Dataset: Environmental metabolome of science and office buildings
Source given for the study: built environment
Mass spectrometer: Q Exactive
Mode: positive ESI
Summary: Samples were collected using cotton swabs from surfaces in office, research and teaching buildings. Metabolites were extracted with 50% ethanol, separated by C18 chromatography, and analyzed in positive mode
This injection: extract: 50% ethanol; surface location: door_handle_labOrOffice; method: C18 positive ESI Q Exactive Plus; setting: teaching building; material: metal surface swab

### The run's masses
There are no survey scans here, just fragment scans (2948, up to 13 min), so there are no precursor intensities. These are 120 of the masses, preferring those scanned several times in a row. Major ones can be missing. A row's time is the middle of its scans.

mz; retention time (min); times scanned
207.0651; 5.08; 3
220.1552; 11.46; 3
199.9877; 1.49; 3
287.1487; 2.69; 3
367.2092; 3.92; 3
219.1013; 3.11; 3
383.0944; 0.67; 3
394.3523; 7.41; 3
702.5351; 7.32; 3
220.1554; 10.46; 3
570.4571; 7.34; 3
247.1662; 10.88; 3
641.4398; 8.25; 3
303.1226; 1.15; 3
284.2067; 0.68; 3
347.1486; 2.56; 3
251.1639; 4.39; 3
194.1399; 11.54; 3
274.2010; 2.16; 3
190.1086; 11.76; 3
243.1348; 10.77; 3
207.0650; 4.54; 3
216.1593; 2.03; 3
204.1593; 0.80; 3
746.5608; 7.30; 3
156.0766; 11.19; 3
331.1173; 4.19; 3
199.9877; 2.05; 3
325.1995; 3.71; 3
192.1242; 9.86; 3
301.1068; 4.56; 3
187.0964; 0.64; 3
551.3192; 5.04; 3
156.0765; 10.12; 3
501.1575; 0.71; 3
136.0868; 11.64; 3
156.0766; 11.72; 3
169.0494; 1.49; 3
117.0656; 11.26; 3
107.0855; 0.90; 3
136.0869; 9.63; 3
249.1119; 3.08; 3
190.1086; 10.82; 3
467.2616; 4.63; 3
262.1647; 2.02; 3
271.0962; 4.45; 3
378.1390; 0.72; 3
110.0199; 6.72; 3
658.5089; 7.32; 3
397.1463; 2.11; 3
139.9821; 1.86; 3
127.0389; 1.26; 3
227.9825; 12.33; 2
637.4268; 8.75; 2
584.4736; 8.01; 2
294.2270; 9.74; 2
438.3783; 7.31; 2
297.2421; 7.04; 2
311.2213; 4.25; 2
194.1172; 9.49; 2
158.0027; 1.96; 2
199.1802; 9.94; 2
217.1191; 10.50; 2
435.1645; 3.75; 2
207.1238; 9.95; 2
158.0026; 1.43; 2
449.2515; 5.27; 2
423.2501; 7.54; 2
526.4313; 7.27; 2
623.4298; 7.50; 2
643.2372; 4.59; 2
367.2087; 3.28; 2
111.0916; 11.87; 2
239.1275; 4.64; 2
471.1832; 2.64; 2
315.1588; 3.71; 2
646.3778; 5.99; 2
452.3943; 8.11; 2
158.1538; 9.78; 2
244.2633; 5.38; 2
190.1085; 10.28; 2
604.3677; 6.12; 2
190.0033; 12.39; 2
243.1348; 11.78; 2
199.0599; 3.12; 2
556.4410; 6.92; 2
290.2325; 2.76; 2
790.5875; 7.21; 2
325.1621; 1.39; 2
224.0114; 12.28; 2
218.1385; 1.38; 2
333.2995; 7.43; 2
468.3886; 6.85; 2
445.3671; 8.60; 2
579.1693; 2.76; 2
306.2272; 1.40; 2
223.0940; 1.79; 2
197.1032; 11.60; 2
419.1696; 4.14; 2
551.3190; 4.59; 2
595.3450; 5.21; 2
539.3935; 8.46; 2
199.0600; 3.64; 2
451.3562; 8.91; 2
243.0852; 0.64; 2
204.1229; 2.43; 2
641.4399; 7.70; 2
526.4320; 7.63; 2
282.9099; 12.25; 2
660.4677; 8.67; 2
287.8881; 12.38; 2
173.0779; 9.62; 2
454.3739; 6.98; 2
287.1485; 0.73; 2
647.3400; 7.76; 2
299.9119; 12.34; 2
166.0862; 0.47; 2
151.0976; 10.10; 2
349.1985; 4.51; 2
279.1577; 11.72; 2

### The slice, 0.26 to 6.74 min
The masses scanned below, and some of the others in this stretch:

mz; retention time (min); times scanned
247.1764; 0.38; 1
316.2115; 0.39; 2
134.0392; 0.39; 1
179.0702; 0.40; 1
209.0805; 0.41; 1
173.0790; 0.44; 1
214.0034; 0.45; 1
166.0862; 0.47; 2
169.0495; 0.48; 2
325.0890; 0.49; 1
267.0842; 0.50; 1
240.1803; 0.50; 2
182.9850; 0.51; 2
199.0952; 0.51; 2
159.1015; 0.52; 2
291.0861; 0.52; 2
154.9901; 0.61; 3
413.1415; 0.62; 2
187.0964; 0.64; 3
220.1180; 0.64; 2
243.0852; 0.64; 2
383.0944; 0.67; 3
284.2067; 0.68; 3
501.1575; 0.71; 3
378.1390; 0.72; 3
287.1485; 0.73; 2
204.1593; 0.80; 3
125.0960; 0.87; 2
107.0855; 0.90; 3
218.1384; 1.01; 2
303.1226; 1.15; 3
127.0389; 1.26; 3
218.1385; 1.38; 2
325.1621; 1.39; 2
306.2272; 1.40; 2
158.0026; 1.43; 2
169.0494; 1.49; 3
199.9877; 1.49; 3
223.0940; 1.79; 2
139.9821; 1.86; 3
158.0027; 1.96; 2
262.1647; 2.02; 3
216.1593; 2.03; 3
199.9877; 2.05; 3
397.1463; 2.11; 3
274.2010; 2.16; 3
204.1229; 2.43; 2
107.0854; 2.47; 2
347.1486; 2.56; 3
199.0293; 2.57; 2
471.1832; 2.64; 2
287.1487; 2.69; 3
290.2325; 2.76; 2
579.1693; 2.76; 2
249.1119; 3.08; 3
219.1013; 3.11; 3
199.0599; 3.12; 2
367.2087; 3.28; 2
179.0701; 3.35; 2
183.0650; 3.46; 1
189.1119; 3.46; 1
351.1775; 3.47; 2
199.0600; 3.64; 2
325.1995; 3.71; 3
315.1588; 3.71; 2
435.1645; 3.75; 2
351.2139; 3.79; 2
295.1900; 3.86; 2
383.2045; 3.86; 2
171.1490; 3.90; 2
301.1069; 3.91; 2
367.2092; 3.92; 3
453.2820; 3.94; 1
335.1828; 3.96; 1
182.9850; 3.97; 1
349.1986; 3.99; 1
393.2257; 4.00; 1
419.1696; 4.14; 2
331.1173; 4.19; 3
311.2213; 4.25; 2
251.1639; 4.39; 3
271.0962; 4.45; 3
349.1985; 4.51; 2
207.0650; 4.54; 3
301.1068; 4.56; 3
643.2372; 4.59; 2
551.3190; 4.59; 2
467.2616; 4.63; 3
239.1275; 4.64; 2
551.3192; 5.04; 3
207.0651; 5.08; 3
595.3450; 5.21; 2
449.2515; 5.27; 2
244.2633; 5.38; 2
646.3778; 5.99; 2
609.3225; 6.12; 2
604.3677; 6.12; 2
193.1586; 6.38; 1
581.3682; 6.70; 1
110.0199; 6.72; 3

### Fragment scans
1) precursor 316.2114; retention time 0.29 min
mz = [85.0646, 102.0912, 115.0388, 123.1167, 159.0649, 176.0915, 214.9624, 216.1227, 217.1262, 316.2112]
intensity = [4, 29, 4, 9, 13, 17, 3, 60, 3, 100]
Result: [M+H]+ of C16H29NO5; best candidate, uncertain: COC(=O)CCC(=O)OCCN1C(C)(C)CC(O)CC1(C)C.
Peak assignments:
- 85.0646 C5H9O+
- 102.0912 C5H12NO+
- 115.0388 C5H7O3+
- 123.1167 C9H15+
- 159.0649 C7H11O4+
- 176.0915 C7H14NO4+
- 216.1227 C10H18NO4+
- 316.2112 C16H30NO5+ precursor
Ranked candidates for C16H29NO5 [M+H]+:
- COC(=O)CCC(=O)OCCN1C(C)(C)CC(O)CC1(C)C 0.64
- C=C(CC(=O)OC)OOCCN1C(C)(C)CC(O)CC1(C)C 0.06
- COC(=O)CCC(=O)OCCN1C(C)(C)CCC(O)C1(C)C 0.03
- something else 0.27

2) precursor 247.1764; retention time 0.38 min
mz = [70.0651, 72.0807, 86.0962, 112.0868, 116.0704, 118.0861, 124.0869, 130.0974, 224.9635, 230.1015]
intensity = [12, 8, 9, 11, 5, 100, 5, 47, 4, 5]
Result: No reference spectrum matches. Candidate ion formulas, none certain: C10H23N4O3+ 0.27. Fragments with one fitting formula: 130.0974 C5H12N3O+, 118.0861 C5H12NO2+, 112.0868 C5H10N3+, 86.0962 C5H12N+, 72.0807 C4H10N+, 70.0651 C4H8N+.

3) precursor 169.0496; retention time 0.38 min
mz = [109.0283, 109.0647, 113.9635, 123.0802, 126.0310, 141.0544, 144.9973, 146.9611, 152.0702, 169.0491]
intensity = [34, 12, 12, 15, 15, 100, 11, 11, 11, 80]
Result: Likely formula C8H8O4 ([M+H]+, ion C8H9O4+).
Peak assignments:
- 109.0283 C6H5O2+ (C2H4O2 lost)
- 126.0310 C6H6O3+•
- 141.0544 C7H9O3+ (CO lost)
- 169.0491 C8H9O4+ precursor
Ranked candidates for C8H8O4 [M+H]+:
- 2,6-Dimethoxyquinone, COC1=CC(=O)C=C(OC)C1=O 0.18
- 2,5-Dimethoxy-1,4-benzoquinone, COC1=CC(=O)C(OC)=CC1=O 0.14
- 4,5-dimethoxycyclohexa-3,5-diene-1,2-dione, COC1=CC(=O)C(=O)C=C1OC 0.05
- 3,5-dimethoxycyclohexa-3,5-diene-1,2-dione, COC1=CC(=O)C(=O)C(OC)=C1 0.04
- something else 0.59

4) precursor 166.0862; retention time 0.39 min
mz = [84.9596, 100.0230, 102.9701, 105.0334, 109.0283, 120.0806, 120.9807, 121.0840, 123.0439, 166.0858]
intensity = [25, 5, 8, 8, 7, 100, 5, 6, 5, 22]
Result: Ion formula C9H12NO2+; adduct and structure open. Likely class: Carboxylic acids and derivatives.
Peak assignments:
- 105.0334 C7H5O+ (C2H7NO lost)
- 109.0283 C6H5O2+ (C3H7N lost)
- 120.0806 C8H10N+ (CH2O2 lost)
- 123.0439 C7H7O2+ (C2H5N lost)
- 166.0858 C9H12NO2+ precursor

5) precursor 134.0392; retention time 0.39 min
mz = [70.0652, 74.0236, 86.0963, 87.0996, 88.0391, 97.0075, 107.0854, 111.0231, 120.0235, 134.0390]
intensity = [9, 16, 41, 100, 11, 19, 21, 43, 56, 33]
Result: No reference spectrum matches. Formula: undetermined.

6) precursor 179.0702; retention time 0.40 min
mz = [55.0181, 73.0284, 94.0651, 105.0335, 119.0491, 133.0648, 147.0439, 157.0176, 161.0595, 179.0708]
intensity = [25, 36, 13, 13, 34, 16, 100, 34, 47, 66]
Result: Ion formula C10H11O3+; adduct and structure open.
Peak assignments:
- 55.0181 C3H3O+
- 73.0284 C3H5O2+
- 105.0335 C7H5O+ (C3H6O2 lost)
- 119.0491 C8H7O+ (C2H4O2 lost)
- 133.0648 C9H9O+ (CH2O2 lost)
- 147.0439 C9H7O2+ (CH4O lost)
- 161.0595 C10H9O2+ (H2O lost)
- 179.0708 C10H11O3+ precursor

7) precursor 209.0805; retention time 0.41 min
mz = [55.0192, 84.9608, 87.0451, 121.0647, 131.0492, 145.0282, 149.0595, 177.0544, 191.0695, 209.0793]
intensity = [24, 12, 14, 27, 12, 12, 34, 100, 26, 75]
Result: Ion formula C11H13O4+; adduct and structure open.
Peak assignments:
- 121.0647 C8H9O+ (C3H4O3 lost)
- 131.0492 C9H7O+ (C2H6O3 lost)
- 145.0282 C9H5O2+
- 149.0595 C9H9O2+ (C2H4O2 lost)
- 177.0544 C10H9O3+ (CH4O lost)
- 191.0695 C11H11O3+ (H2O lost)
- 209.0793 C11H13O4+ precursor

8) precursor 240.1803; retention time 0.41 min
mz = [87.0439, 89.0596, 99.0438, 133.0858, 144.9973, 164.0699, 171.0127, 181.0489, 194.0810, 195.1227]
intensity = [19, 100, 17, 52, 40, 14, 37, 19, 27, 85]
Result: Likely formula C10H22O5 ([M+NH4]+, ion C10H26NO5+).
Peak assignments:
- 87.0439 C4H7O2+
- 89.0596 C4H9O2+
- 99.0438 C5H7O2+
- 195.1227 C8H19O5+ (C2H7N lost)
Ranked candidates for C10H22O5 [M+NH4]+:
- 3,6,9,12-Tetraoxatetradecan-1-ol, CCOCCOCCOCCOCCO 0.20
- something else 0.80

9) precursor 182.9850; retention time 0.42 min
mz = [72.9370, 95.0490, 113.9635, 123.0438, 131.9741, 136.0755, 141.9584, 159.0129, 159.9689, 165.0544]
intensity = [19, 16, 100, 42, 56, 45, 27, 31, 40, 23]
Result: Likely iron adduct ion: FeC5H7N2O2+.

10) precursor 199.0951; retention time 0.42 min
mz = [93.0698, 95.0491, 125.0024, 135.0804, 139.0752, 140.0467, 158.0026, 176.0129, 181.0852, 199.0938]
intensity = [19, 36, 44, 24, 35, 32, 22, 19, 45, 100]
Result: Tentative composition C9H12N4Na+. This ion alone may not settle the call.

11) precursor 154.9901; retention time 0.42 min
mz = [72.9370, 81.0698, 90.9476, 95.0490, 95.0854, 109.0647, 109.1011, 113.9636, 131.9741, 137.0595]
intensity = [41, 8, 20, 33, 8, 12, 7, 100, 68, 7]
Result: Likely iron adduct ion: FeC4H7N2O+.

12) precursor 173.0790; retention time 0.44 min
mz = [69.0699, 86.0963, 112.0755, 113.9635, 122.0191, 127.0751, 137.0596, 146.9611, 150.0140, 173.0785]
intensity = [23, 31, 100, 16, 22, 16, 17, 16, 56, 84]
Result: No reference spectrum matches. Formula: undetermined. Fragments with one fitting formula: 127.0751 C7H11O2+, 112.0755 C6H10NO+, 69.0699 C5H9+.

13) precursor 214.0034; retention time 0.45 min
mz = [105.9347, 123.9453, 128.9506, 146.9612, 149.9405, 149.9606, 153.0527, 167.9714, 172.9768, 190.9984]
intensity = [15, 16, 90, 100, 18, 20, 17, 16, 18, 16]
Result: Reads as inorganic or metal-containing ion.

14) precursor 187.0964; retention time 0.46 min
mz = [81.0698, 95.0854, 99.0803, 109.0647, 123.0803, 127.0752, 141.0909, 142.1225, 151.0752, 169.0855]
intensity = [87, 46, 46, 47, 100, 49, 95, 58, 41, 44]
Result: Likely formula C9H14O4 ([M+H]+, ion C9H15O4+).
Peak assignments:
- 81.0698 C6H9+
- 95.0854 C7H11+ (C2H4O4 lost)
- 99.0803 C6H11O+ (C3H4O3 lost)
- 109.0647 C7H9O+ (C2H6O3 lost)
- 123.0803 C8H11O+ (CH2O2 + H2O lost)
- 127.0752 C7H11O2+ (C2H4O2 lost)
- 141.0909 C8H13O2+ (CH2O2 lost)
- 151.0752 C9H11O2+ (2 H2O lost)
- 169.0855 C9H13O3+ (H2O lost)

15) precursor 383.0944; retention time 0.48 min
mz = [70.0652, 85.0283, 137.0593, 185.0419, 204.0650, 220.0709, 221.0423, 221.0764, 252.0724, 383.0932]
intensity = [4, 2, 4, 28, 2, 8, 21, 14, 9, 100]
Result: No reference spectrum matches. Formula: undetermined. Losses from the precursor: C6H10O5 to 221.0423. Fragments with one fitting formula: 85.0283 C4H5O2+, 70.0652 C4H8N+.

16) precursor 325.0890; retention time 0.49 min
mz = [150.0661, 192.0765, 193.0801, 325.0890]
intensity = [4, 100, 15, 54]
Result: Ion formula C13H18NaO8+; adduct and structure open. This ion alone may not settle the call.

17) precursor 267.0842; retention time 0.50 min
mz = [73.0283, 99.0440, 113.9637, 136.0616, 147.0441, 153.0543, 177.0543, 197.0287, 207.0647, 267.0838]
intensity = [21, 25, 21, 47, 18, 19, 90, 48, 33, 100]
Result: Tentative composition C11H16NaO6+. This ion alone may not settle the call.
Peak assignments:
- 73.0283 C3H5O2+
- 99.0440 C5H7O2+
- 147.0441 C9H7O2+
- 153.0543 C8H9O3+
- 177.0543 C10H9O3+
- 207.0647 C11H11O4+
- 267.0838 C11H16NaO6+ precursor

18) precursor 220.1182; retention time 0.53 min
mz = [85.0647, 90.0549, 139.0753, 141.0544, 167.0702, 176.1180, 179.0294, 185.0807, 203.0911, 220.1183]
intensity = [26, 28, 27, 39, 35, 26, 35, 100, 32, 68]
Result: Ion formula C9H18NO5+; adduct and structure open.
Peak assignments:
- 85.0647 C5H9O+
- 139.0753 C8H11O2+
- 141.0544 C7H9O3+
- 167.0702 C9H11O3+ (2 H2O + NH3 lost)
- 185.0807 C9H13O4+ (H2O + NH3 lost)
- 203.0911 C9H15O5+ (NH3 lost)
- 220.1183 C9H18NO5+ precursor

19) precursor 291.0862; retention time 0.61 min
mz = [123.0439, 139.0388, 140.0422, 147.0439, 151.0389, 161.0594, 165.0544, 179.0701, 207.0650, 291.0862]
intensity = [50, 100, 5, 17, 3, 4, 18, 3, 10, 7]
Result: Neutral formula C15H14O6 ([M+H]+); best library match epicatechin, SMILES Oc1cc(O)c2c(c1)OC(c1ccc(O)c(O)c1)C(O)C2. Could also be 3`,4,4`,5,7-Pentahydroxyflavan (Oc1cc(O)c2c(c1)OC(c1ccc(O)c(O)c1)CC2O).
Peak assignments:
- 123.0439 C7H7O2+
- 139.0388 C7H7O3+
- 147.0439 C9H7O2+
- 151.0389 C8H7O3+
- 161.0594 C10H9O2+
- 165.0544 C9H9O3+
- 179.0701 C10H11O3+
- 207.0650 C11H11O4+ (C4H4O2 lost)
- 291.0862 C15H15O6+ precursor

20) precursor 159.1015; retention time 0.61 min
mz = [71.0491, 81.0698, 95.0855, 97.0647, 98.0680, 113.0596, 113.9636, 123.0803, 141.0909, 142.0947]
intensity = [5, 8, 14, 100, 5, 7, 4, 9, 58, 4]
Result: Likely formula C8H14O3 ([M+H]+, ion C8H15O3+).
Peak assignments:
- 71.0491 C4H7O+ (C4H8O2 lost)
- 81.0698 C6H9+ (C2H6O3 lost)
- 95.0855 C7H11+ (CH2O2 + H2O lost)
- 97.0647 C6H9O+ (C2H6O2 lost)
- 113.0596 C6H9O2+ (C2H6O lost)
- 123.0803 C8H11O+ (2 H2O lost)
- 141.0909 C8H13O2+ (H2O lost)

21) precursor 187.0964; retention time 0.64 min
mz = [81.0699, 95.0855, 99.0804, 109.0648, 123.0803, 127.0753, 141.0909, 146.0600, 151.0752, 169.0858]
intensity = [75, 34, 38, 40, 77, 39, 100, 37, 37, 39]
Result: Likely formula C9H14O4 ([M+H]+, ion C9H15O4+).
Peak assignments:
- 81.0699 C6H9+
- 95.0855 C7H11+ (C2H4O4 lost)
- 99.0804 C6H11O+ (C3H4O3 lost)
- 109.0648 C7H9O+ (C2H6O3 lost)
- 123.0803 C8H11O+ (CH2O2 + H2O lost)
- 127.0753 C7H11O2+ (C2H4O2 lost)
- 141.0909 C8H13O2+ (CH2O2 lost)
- 151.0752 C9H11O2+ (2 H2O lost)
- 169.0858 C9H13O3+ (H2O lost)

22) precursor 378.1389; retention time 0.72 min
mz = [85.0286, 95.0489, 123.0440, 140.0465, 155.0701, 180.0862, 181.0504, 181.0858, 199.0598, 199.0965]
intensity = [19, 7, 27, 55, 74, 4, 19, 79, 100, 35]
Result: Glucosyringic acid, COc1cc(C(=O)O)cc(OC)c1OC1OC(CO)C(O)C(O)C1O or a close isomer (C15H20O10, [M+NH4]+). Likely class: Tannins.
Peak assignments:
- 85.0286 C4H5O2+
- 95.0489 C6H7O+
- 123.0440 C7H7O2+
- 140.0465 C7H8O3+•
- 155.0701 C8H11O3+
- 180.0862 C6H14NO5+
- 181.0858 C10H13O3+
- 199.0598 C9H11O5+
- 199.0965 C10H15O4+
Ranked candidates for C15H20O10 [M+NH4]+:
- Glucosyringic acid, COc1cc(C(=O)O)cc(OC)c1OC1OC(CO)C(O)C(O)C1O 0.35
- Benzoic acid + 1O, 2MeO, O-Hex, COc1cc(C(=O)OC2OC(CO)C(O)C(O)C2O)cc(OC)c1O 0.18
- something else 0.47

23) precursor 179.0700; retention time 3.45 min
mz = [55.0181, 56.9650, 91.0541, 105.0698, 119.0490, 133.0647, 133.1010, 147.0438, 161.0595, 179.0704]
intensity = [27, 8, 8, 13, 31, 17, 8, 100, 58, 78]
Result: Neutral formula C10H10O3 ([M+H]+); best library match Coniferyl aldehyde, SMILES c1cc(C=CC=O)cc(OC)c1O.
Peak assignments:
- 55.0181 C3H3O+
- 91.0541 C7H7+ benzyl/tropylium
- 105.0698 C8H9+ (C2H2O3 lost)
- 119.0490 C8H7O+ (C2H4O2 lost)
- 133.0647 C9H9O+ (CH2O2 lost)
- 147.0438 C9H7O2+ coumaroyl acylium
- 161.0595 C10H9O2+ (H2O lost)
- 179.0704 C10H11O3+ precursor

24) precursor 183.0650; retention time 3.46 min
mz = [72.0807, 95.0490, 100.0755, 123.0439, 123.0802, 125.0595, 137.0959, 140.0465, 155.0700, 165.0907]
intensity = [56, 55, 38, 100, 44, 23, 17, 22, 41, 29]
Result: Likely formula C9H10O4 ([M+H]+, ion C9H11O4+).
Peak assignments:
- 95.0490 C6H7O+ (C3H4O3 lost)
- 123.0439 C7H7O2+ (C2H4O2 lost)
- 125.0595 C7H9O2+ (C2H2O2 lost)
- 140.0465 C7H8O3+•
- 155.0700 C8H11O3+ (CO lost)
Ranked candidates for C9H10O4 [M+H]+:
- Syringaldehyde, COc1cc(C=O)cc(OC)c1O 0.11
- something else 0.89

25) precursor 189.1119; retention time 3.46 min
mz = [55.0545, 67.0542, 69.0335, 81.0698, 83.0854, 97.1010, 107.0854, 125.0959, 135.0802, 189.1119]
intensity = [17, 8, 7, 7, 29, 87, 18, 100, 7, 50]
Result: C9H16O4, seen as [M+H]+. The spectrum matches Azelaic acid, O=C(O)CCCCCCCC(=O)O (MSI level 2).
Peak assignments:
- 55.0545 C4H7+
- 67.0542 C5H7+
- 69.0335 C4H5O+
- 81.0698 C6H9+
- 83.0854 C6H11+
- 97.1010 C7H13+ (C2H4O4 lost)
- 107.0854 C8H11+
- 125.0959 C8H13O+ (CH2O2 + H2O lost)
- 135.0802 C9H11O+ (3 H2O lost)
- 189.1119 C9H17O4+ precursor

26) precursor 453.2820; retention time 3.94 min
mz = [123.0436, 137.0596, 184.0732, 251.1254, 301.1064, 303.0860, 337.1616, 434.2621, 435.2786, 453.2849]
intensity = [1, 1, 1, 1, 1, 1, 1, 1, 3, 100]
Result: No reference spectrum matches. Formula: undetermined. Fragments with one fitting formula: 137.0596 C8H9O2+, 123.0436 C7H7O2+.

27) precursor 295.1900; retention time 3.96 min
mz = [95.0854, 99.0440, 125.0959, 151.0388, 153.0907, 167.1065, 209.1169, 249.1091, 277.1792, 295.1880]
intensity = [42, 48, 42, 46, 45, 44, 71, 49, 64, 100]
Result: Likely formula C17H26O4 ([M+H]+, ion C17H27O4+).
Peak assignments:
- 95.0854 C7H11+
- 99.0440 C5H7O2+
- 125.0959 C8H13O+
- 151.0388 C8H7O3+
- 153.0907 C9H13O2+
- 167.1065 C10H15O2+
- 209.1169 C12H17O3+ (C5H10O lost)
- 277.1792 C17H25O3+ (H2O lost)
- 295.1880 C17H27O4+ precursor

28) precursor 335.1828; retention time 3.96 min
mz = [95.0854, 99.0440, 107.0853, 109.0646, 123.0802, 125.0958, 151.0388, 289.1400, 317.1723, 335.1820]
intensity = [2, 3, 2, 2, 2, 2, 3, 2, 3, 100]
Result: Likely formula C17H28O5 ([M+Na]+, ion C17H28NaO5+).
Peak assignments:
- 95.0854 C7H11+
- 99.0440 C5H7O2+
- 107.0853 C8H11+
- 109.0646 C7H9O+
- 123.0802 C8H11O+
- 125.0958 C8H13O+
- 151.0388 C8H7O3+
- 289.1400 C15H22NaO4+ (C2H6O lost)
- 317.1723 C17H26NaO4+ (H2O lost)
- 335.1820 C17H28NaO5+ precursor

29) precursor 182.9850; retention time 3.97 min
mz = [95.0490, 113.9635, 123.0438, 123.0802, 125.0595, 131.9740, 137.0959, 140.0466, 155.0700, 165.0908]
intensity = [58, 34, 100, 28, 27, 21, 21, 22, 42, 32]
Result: Likely iron adduct ion: FeC5H7N2O2+. This scan alone may not settle the call.

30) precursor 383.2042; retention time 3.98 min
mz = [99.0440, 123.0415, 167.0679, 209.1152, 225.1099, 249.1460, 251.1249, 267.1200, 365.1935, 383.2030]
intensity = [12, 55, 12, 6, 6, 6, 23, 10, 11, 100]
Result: Tentative composition C18H32NaO7+.
Peak assignments:
- 99.0440 C5H7O2+
- 123.0415 C5H8NaO2+
- 167.0679 C7H12NaO3+
- 209.1152 C10H18NaO3+
- 225.1099 C10H18NaO4+
- 249.1460 C13H22NaO3+
- 251.1249 C12H20NaO4+
- 267.1200 C12H20NaO5+
- 365.1935 C18H30NaO6+ (H2O lost)
- 383.2030 C18H32NaO7+ precursor

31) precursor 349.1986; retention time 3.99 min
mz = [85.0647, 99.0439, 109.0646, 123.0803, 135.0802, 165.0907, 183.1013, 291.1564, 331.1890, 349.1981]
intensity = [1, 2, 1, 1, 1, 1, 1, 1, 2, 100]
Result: Tentative composition C18H30NaO5+. This scan alone may not settle the call.
Peak assignments:
- 85.0647 C5H9O+
- 99.0439 C5H7O2+
- 109.0646 C7H9O+
- 123.0803 C8H11O+
- 135.0802 C9H11O+
- 165.0907 C10H13O2+
- 183.1013 C10H15O3+
- 291.1564 C15H24NaO4+ (C3H6O lost)
- 349.1981 C18H30NaO5+ precursor

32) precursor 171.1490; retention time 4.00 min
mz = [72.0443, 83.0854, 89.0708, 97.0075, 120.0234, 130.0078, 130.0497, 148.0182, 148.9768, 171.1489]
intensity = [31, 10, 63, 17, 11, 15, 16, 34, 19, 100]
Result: Tentatively 3-Cyclohexyl-1,1-dimethylurea, CN(C)C(=O)NC1CCCCC1 or a related isomer (C9H18N2O, [M+H]+).
Peak assignments:
- 72.0443 C3H6NO+ (C6H13N lost)
- 83.0854 C6H11+ (C3H8N2O lost)
- 89.0708 C3H9N2O+ (C6H10 lost)
- 171.1489 C9H19N2O+ precursor
Ranked candidates for C9H18N2O [M+H]+:
- 3-Cyclohexyl-1,1-dimethylurea, CN(C)C(=O)NC1CCCCC1 0.47
- something else 0.53

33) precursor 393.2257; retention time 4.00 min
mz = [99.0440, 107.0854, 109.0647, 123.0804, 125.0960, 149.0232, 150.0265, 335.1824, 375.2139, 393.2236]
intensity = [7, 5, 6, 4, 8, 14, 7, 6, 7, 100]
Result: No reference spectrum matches. Formula: undetermined. Fragments with one fitting formula: 125.0960 C8H13O+, 123.0804 C8H11O+, 109.0647 C7H9O+, 107.0854 C8H11+, 99.0440 C5H7O2+.

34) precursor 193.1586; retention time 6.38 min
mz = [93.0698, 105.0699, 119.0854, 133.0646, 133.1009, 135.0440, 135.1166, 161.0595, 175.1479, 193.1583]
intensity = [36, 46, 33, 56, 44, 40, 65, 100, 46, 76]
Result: Ion formula C13H21O+; adduct and structure open.
Peak assignments:
- 93.0698 C7H9+
- 105.0699 C8H9+ (C5H12O lost)
- 119.0854 C9H11+ (C4H10O lost)
- 133.1009 C10H13+ (C3H8O lost)
- 135.1166 C10H15+ (C3H6O lost)
- 175.1479 C13H19+ (H2O lost)
- 193.1583 C13H21O+ precursor

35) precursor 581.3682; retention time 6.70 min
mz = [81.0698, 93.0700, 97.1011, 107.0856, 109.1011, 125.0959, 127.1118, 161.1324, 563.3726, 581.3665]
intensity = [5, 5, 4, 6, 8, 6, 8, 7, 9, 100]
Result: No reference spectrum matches. Formula: undetermined. Fragments with one fitting formula: 161.1324 C12H17+, 127.1118 C8H15O+, 125.0959 C8H13O+, 109.1011 C8H13+, 107.0856 C8H11+, 97.1011 C7H13+, 93.0700 C7H9+, 81.0698 C6H9+.

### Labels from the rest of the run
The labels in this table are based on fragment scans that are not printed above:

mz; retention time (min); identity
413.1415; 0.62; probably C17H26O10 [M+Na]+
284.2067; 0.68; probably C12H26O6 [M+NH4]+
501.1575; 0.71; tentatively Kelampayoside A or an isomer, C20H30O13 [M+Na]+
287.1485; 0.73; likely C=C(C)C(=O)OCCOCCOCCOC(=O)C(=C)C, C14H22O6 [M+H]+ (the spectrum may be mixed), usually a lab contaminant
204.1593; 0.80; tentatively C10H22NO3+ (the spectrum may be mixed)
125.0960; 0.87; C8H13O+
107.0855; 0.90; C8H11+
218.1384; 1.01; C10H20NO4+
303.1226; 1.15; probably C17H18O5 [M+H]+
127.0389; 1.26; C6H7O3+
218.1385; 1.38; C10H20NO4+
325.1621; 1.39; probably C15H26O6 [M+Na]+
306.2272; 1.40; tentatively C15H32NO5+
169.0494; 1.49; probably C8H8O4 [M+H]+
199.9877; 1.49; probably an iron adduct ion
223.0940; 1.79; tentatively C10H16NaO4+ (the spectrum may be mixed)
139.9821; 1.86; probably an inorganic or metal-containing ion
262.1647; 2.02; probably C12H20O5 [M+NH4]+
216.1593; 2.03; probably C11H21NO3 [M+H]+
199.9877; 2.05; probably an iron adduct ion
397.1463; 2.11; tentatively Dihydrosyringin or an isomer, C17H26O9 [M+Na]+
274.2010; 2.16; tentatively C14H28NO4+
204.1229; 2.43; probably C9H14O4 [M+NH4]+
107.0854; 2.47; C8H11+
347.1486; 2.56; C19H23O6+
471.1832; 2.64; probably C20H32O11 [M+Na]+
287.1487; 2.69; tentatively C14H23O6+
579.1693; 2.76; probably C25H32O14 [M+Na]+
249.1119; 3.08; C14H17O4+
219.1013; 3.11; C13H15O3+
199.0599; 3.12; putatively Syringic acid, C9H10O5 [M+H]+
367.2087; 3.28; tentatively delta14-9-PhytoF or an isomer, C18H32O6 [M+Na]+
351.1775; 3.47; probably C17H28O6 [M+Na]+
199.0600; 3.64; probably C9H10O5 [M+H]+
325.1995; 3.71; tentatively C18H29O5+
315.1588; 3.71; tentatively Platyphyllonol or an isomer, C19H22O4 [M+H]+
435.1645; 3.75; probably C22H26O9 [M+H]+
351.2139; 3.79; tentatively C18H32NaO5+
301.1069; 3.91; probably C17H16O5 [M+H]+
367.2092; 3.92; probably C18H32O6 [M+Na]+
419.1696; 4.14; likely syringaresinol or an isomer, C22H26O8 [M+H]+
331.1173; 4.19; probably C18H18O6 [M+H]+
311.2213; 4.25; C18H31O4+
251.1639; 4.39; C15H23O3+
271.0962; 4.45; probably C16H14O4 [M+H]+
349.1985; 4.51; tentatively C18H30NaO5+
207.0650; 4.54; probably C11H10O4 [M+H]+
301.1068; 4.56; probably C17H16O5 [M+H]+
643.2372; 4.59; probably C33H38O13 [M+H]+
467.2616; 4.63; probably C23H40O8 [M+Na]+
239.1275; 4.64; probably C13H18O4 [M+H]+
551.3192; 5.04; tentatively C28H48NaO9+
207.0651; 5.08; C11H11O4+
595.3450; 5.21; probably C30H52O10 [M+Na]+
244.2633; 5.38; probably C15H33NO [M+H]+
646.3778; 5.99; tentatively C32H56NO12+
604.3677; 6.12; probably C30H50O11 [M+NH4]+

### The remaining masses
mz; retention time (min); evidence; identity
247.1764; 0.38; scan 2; unknown
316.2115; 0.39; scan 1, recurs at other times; tentatively COC(=O)CCC(=O)OCCN1C(C)(C)CC(O)CC1(C)C, C16H29NO5 [M+H]+, usually a lab contaminant (perhaps background, or a peak's tail)
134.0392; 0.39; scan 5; unknown
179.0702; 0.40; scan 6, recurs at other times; C10H11O3+ (perhaps background, or a peak's tail)
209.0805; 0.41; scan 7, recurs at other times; C11H13O4+ (perhaps background, or a peak's tail)
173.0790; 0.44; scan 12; unknown
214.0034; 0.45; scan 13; probably an inorganic or metal-containing ion
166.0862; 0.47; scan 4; C9H12NO2+
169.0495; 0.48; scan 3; probably C8H8O4 [M+H]+
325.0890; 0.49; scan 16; probably C13H18NaO8+
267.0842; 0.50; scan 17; tentatively C11H16NaO6+
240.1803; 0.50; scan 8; probably C10H22O5 [M+NH4]+
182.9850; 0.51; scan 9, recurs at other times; probably an iron adduct ion (perhaps background, or a peak's tail)
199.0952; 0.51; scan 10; tentatively C9H12N4Na+
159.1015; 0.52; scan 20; probably C8H14O3 [M+H]+
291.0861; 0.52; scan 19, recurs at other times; putatively epicatechin or an isomer, C15H14O6 [M+H]+ (perhaps background, or a peak's tail)
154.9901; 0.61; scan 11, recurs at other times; probably an iron adduct ion (perhaps background, or a peak's tail)
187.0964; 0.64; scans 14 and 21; probably C9H14O4 [M+H]+
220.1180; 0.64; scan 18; C9H18NO5+
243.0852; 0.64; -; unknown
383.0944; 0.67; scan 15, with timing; probably [M+Na]+ of the molecule that gives 378.1390 (Glucosyringic acid or an isomer)
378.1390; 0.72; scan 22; Glucosyringic acid or an isomer, C15H20O10 [M+NH4]+
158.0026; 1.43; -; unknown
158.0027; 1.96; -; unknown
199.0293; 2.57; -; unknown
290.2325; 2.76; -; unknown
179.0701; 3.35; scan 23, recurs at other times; putatively Coniferyl aldehyde, C10H10O3 [M+H]+ (perhaps background, or a peak's tail)
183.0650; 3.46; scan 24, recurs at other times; probably C9H10O4 [M+H]+ (perhaps background, or a peak's tail)
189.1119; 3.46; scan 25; putatively Azelaic acid, C9H16O4 [M+H]+
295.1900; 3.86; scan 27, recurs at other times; probably C17H26O4 [M+H]+ (perhaps background, or a peak's tail)
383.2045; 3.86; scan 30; tentatively C18H32NaO7+
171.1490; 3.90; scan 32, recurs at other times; tentatively 3-Cyclohexyl-1,1-dimethylurea or an isomer, C9H18N2O [M+H]+ (perhaps background, or a peak's tail)
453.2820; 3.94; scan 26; unknown
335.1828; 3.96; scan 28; probably C17H28O5 [M+Na]+
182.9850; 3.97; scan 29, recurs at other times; probably an iron adduct ion (perhaps background, or a peak's tail)
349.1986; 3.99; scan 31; tentatively C18H30NaO5+
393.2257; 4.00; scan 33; unknown
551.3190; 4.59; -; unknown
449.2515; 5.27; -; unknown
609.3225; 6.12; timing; probably [M+Na]+ of the molecule that gives 604.3677 (C30H50O11)
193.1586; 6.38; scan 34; C13H21O+
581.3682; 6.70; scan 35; unknown
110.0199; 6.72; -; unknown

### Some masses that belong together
- At 0.72 min, 2 masses probably come from one molecule, Glucosyringic acid or an isomer (C15H20O10): 378.1390 [M+NH4]+ and 383.0944 [M+Na]+.
- At 6.12 min, 2 masses probably come from one molecule, C30H50O11: 604.3677 [M+NH4]+ and 609.3225 [M+Na]+.